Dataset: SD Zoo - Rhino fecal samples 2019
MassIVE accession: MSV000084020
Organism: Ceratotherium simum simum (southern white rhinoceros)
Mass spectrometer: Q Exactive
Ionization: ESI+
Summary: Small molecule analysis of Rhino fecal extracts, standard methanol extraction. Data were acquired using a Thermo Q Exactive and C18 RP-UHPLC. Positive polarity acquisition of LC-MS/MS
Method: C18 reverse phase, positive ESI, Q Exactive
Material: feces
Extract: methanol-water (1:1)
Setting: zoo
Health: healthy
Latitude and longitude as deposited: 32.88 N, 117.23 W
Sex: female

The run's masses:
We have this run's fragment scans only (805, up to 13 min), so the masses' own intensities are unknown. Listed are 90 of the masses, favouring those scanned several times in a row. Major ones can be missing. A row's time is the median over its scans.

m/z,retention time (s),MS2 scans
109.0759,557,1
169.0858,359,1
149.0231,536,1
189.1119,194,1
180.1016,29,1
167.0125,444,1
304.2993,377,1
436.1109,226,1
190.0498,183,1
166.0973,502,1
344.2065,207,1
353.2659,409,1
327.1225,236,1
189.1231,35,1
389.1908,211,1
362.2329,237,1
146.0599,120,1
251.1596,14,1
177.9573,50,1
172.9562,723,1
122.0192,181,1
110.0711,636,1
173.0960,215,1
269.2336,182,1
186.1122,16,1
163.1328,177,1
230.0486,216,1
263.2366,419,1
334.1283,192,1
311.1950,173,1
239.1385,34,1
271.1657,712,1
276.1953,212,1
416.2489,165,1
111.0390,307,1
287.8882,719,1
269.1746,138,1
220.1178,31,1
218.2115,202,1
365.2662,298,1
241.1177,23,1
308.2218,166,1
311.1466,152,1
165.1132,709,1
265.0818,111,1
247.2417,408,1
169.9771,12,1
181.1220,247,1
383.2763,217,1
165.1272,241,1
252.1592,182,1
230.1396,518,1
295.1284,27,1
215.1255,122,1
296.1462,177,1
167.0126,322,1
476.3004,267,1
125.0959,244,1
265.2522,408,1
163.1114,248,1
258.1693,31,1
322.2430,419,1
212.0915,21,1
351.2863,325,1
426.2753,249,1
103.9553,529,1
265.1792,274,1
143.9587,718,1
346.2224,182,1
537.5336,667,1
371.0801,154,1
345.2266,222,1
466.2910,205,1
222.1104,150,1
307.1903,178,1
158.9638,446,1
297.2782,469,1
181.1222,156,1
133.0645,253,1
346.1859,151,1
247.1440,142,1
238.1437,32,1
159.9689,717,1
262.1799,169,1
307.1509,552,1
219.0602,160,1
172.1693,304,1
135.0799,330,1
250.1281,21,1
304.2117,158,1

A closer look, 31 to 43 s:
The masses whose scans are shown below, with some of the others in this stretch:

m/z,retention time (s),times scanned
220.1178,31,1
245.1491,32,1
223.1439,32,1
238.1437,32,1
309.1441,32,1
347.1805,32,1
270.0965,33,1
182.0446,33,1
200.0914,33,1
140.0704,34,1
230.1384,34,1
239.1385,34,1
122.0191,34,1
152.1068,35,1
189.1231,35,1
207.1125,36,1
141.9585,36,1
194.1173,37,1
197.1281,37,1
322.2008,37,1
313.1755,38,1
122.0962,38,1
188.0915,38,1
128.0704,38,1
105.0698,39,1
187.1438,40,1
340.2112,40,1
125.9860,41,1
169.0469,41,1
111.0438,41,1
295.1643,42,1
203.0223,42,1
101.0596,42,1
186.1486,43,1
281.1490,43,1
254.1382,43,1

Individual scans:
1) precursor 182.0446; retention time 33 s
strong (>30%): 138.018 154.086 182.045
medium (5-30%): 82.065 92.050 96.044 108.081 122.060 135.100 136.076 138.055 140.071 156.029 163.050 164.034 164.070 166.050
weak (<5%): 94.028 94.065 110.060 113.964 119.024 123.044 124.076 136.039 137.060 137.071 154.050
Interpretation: Tentative composition C8H8NO4+.

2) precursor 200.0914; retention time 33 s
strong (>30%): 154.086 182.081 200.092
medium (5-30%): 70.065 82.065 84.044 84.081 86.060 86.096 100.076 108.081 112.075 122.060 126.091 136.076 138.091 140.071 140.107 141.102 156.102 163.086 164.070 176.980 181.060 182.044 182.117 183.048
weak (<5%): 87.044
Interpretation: Composition C9H14NO4+; not identified further.
Assigned peaks: m/z 70.065 C4H8N+; m/z 82.065 C5H8N+; m/z 84.044 C4H6NO+; m/z 84.081 C5H10N+; m/z 86.060 C4H8NO+; m/z 86.096 C5H12N+; m/z 87.044 C4H7O2+; m/z 100.076 C5H10NO+; m/z 108.081 C7H10N+ (C2H4O4 lost); m/z 112.075 C6H10NO+ (C3H4O3 lost); m/z 122.060 C7H8NO+ (C2H6O3 lost); m/z 126.091 C7H12NO+ (C2H2O3 lost); m/z 136.076 C8H10NO+ (CH2O2 + H2O lost); m/z 138.091 C8H12NO+ (CH2O3 lost); m/z 140.071 C7H10NO2+ (C2H4O2 lost); m/z 154.086 C8H12NO2+ (CH2O2 lost); m/z 156.102 C8H14NO2+ (CO2 lost); m/z 164.070 C9H10NO2+ (2 H2O lost); m/z 182.081 C9H12NO3+ (H2O lost); m/z 200.092 C9H14NO4+ precursor

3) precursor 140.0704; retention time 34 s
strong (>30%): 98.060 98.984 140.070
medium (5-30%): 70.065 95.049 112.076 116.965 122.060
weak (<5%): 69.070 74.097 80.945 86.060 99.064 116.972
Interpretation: Composition C7H10NO2+; not identified further.
Assigned peaks: m/z 70.065 C4H8N+ (C3H2O2 lost); m/z 86.060 C4H8NO+ (C3H2O lost); m/z 95.049 C6H7O+ (CH3NO lost); m/z 98.060 C5H8NO+ (C2H2O lost); m/z 112.076 C6H10NO+ (CO lost); m/z 122.060 C7H8NO+ (H2O lost); m/z 140.070 C7H10NO2+ precursor

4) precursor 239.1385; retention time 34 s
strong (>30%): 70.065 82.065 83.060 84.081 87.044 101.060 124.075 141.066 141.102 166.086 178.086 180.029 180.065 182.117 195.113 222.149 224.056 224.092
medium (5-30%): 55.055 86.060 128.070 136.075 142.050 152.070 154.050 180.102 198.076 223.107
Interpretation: Tentative composition C12H19N2O3+. This scan alone may not settle the call.
Assigned peaks: m/z 55.055 C4H7+; m/z 70.065 C4H8N+; m/z 82.065 C5H8N+; m/z 83.060 C4H7N2+; m/z 84.081 C5H10N+; m/z 86.060 C4H8NO+; m/z 87.044 C4H7O2+; m/z 101.060 C5H9O2+; m/z 124.075 C7H10NO+; m/z 128.070 C6H10NO2+; m/z 136.075 C8H10NO+; m/z 141.066 C6H9N2O2+ (C6H10O lost); m/z 141.102 C7H13N2O+ (C5H6O2 lost); m/z 142.050 C6H8NO3+ (C6H11N lost); m/z 152.070 C8H10NO2+ (C4H9NO lost); m/z 154.050 C7H8NO3+ (C5H11N lost); m/z 166.086 C9H12NO2+ (C3H7NO lost); m/z 178.086 C10H12NO2+ (C2H7NO lost); m/z 180.065 C9H10NO3+ (C3H9N lost); m/z 180.102 C10H14NO2+ (C2H5NO lost); m/z 182.117 C10H16NO2+ (C2H3NO lost); m/z 195.113 C10H15N2O2+ (C2H4O lost); m/z 223.107 C11H15N2O3+ (CH4 lost)

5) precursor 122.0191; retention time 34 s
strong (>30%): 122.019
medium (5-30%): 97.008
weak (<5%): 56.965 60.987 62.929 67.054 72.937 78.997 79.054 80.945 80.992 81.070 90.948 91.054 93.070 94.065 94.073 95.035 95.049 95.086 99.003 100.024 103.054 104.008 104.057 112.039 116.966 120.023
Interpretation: Mass differences fit H2O to 104.008. No formula scored well. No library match.

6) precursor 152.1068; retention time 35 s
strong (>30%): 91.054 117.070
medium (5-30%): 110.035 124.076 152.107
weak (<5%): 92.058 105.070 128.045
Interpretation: Composition C9H14NO+; not identified further.
Assigned peaks: m/z 91.054 C7H7+ (C2H7NO lost); m/z 105.070 C8H9+ (CH5NO lost); m/z 117.070 C9H9+ (H2O + NH3 lost); m/z 124.076 C7H10NO+ (C2H4 lost); m/z 152.107 C9H14NO+ precursor

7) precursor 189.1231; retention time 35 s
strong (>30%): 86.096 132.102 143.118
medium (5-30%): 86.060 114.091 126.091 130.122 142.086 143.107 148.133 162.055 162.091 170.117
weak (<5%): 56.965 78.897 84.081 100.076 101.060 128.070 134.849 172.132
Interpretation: C8H17N2O3+; most likely C8H16N2O3 as [M+H]+. No structure assigned. Class: Carboxylic acids and derivatives.
Assigned peaks: m/z 86.060 C4H8NO+; m/z 86.096 C5H12N+; m/z 100.076 C5H10NO+ (C3H7NO2 lost); m/z 114.091 C6H12NO+ (C2H5NO2 lost); m/z 126.091 C7H12NO+ (CH5NO2 lost); m/z 128.070 C6H10NO2+ (C2H7NO lost); m/z 130.122 C7H16NO+ (CHNO2 lost); m/z 132.102 C6H14NO2+ (C2H3NO lost); m/z 142.086 C7H12NO2+ (CH5NO lost); m/z 143.118 C7H15N2O+ (CH2O2 lost)
Chance of each structure for C8H16N2O3 [M+H]+: 0.17 Gly-Ile, CCC(C)C(NC(=O)CN)C(=O)O; 0.09 Gly-Leu, CC(C)CC(NC(=O)CN)C(=O)O; 0.74 other

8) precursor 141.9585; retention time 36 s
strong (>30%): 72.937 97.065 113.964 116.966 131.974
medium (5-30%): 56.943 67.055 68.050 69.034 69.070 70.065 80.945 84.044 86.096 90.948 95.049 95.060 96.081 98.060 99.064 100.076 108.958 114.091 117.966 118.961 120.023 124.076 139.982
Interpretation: Likely iron adduct ion: FeC3H4NO2+.

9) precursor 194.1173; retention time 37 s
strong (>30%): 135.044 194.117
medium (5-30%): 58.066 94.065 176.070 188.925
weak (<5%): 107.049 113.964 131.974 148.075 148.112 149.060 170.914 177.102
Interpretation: [M]+ of C11H16NO2; best candidate, uncertain: (4-carboxyphenyl)methyl-trimethylazanium, C[N+](C)(C)Cc1ccc(C(=O)O)cc1.
Assigned peaks: m/z 58.066 C3H8N+; m/z 94.065 C6H8N+; m/z 107.049 C7H7O+ (C4H9NO lost); m/z 135.044 C8H7O2+ (C3H9N lost); m/z 148.075 C9H10NO+ (C2H6O lost); m/z 148.112 C10H14N+ (CH2O2 lost); m/z 194.117 C11H16NO2+ precursor
Chance of each structure for C11H16NO2 [M]+: 0.64 (4-carboxyphenyl)methyl-trimethylazanium, C[N+](C)(C)Cc1ccc(C(=O)O)cc1; 0.03 (3-carboxyphenyl)methyl-trimethylazanium, C[N+](C)(C)Cc1cccc(C(=O)O)c1; 0.33 other

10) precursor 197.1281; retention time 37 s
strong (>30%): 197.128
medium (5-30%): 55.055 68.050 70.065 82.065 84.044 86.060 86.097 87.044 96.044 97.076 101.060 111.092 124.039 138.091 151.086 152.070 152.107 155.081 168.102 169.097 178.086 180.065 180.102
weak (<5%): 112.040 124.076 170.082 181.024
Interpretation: Composition C10H17N2O2+; not identified further.
Assigned peaks: m/z 55.055 C4H7+; m/z 68.050 C4H6N+; m/z 70.065 C4H8N+; m/z 82.065 C5H8N+; m/z 84.044 C4H6NO+; m/z 86.060 C4H8NO+; m/z 86.097 C5H12N+; m/z 87.044 C4H7O2+; m/z 96.044 C5H6NO+; m/z 97.076 C5H9N2+; m/z 101.060 C5H9O2+ (C5H8N2 lost); m/z 111.092 C6H11N2+ (C4H6O2 lost); m/z 112.040 C5H6NO2+ (C5H11N lost); m/z 124.039 C6H6NO2+ (C4H11N lost); m/z 124.076 C7H10NO+ (C3H7NO lost); m/z 138.091 C8H12NO+ (C2H5NO lost); m/z 151.086 C8H11N2O+ (C2H6O lost); m/z 152.070 C8H10NO2+ (C2H7N lost); m/z 152.107 C9H14NO+ (CH3NO lost); m/z 155.081 C7H11N2O2+ (C3H6 lost); m/z 168.102 C9H14NO2+ (CH3N lost); m/z 169.097 C8H13N2O2+ (C2H4 lost); m/z 180.102 C10H14NO2+ (NH3 lost); m/z 197.128 C10H17N2O2+ precursor

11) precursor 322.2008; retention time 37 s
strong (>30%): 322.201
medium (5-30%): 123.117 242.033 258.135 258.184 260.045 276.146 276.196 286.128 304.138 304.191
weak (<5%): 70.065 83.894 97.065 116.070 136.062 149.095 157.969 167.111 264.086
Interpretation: Composition C18H28NO4+; not identified further.

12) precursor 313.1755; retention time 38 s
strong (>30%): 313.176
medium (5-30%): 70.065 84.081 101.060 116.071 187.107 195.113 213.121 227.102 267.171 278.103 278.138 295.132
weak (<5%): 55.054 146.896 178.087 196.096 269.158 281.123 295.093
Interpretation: Tentative composition C15H25N2O5+.
Assigned peaks: m/z 55.054 C4H7+; m/z 70.065 C4H8N+; m/z 84.081 C5H10N+; m/z 101.060 C5H9O2+; m/z 116.071 C5H10NO2+; m/z 178.087 C10H12NO2+; m/z 187.107 C8H15N2O3+; m/z 195.113 C10H15N2O2+; m/z 196.096 C10H14NO3+; m/z 227.102 C10H15N2O4+ (C5H10O lost); m/z 267.171 C14H23N2O3+ (CH2O2 lost); m/z 278.138 C15H20NO4+ (H2O + NH3 lost); m/z 313.176 C15H25N2O5+ precursor
Chance of each structure for C15H24N2O5 [M+H]+: 0.34 CC(C)(C)OC(=O)N1CCCC1C(=O)N1CCCC1C(=O)O; 0.66 other

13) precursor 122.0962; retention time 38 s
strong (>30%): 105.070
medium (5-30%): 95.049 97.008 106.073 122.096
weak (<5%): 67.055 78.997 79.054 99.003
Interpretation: Composition C8H12N+; not identified further. Class: Benzene and substituted derivatives.
Assigned peaks: m/z 67.055 C5H7+ (C3H5N lost); m/z 105.070 C8H9+ (NH3 lost); m/z 122.096 C8H12N+ precursor

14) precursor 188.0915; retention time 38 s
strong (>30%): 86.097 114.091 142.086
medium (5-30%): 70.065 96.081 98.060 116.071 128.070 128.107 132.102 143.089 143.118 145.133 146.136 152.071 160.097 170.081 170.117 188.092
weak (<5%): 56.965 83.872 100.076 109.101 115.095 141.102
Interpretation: C8H14NO4+; most likely C8H13NO4 as [M+H]+. No structure assigned. Class: Carboxylic acids and derivatives.
Assigned peaks: m/z 70.065 C4H8N+; m/z 86.097 C5H12N+; m/z 96.081 C6H10N+ (C2H4O4 lost); m/z 98.060 C5H8NO+ (C3H6O3 lost); m/z 100.076 C5H10NO+ (C3H4O3 lost); m/z 114.091 C6H12NO+ (C2H2O3 lost); m/z 116.071 C5H10NO2+ (C3H4O2 lost); m/z 128.070 C6H10NO2+ (C2H4O2 lost); m/z 132.102 C6H14NO2+ (C2O2 lost); m/z 142.086 C7H12NO2+ (CH2O2 lost); m/z 152.071 C8H10NO2+ (2 H2O lost); m/z 160.097 C7H14NO3+ (CO lost); m/z 170.081 C8H12NO3+ (H2O lost); m/z 188.092 C8H14NO4+ precursor

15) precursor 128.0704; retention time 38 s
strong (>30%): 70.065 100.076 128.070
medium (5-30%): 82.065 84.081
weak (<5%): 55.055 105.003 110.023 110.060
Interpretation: Composition C6H10NO2+; not identified further.
Assigned peaks: m/z 55.055 C4H7+ (C2H3NO2 lost); m/z 70.065 C4H8N+ (C2H2O2 lost); m/z 82.065 C5H8N+ (CH2O2 lost); m/z 84.081 C5H10N+ (CO2 lost); m/z 100.076 C5H10NO+ (CO lost); m/z 128.070 C6H10NO2+ precursor

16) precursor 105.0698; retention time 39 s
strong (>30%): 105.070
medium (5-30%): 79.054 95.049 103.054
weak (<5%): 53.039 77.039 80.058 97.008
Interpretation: Composition C8H9+; not identified further.

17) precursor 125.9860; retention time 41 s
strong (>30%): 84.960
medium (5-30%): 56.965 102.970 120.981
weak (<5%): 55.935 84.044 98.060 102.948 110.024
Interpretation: Likely calcium adduct ion: CaC3H4NO2+.

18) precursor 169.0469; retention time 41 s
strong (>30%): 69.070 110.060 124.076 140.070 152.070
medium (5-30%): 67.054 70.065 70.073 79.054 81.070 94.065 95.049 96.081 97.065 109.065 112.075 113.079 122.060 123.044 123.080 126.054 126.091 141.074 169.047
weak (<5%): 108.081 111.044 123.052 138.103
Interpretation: Low-mass fragments fit 97.065 C6H9O+, 69.070 C5H9+, 67.054 C5H7+. No formula scored well. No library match.

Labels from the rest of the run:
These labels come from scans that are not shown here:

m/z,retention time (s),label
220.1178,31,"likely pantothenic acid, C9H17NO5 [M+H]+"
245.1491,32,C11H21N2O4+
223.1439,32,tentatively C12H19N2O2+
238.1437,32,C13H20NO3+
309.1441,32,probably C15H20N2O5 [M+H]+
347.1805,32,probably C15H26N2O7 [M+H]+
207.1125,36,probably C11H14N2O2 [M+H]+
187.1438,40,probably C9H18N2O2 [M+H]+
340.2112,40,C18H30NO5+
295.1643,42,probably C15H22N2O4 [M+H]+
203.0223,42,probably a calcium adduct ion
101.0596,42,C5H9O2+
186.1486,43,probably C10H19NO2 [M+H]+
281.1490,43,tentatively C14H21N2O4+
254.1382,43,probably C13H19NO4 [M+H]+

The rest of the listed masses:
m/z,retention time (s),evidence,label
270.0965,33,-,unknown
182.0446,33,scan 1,tentatively C8H8NO4+
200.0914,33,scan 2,C9H14NO4+
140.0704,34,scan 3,C7H10NO2+
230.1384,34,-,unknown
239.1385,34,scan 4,tentatively C12H19N2O3+
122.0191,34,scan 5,unknown
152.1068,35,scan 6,C9H14NO+
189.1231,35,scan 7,probably C8H16N2O3 [M+H]+
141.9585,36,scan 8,probably an iron adduct ion
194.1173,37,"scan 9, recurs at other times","tentatively (4-carboxyphenyl)methyl-trimethylazanium, C11H16NO2 [M]+, usually a lab contaminant (perhaps background, or a peak's tail)"
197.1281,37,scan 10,C10H17N2O2+
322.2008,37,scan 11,probably C18H28NO4+
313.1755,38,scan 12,tentatively C15H25N2O5+
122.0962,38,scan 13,C8H12N+
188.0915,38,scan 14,probably C8H13NO4 [M+H]+
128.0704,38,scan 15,C6H10NO2+
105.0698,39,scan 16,probably C8H9+
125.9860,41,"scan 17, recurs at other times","probably a calcium adduct ion (perhaps background, or a peak's tail)"
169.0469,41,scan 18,unknown
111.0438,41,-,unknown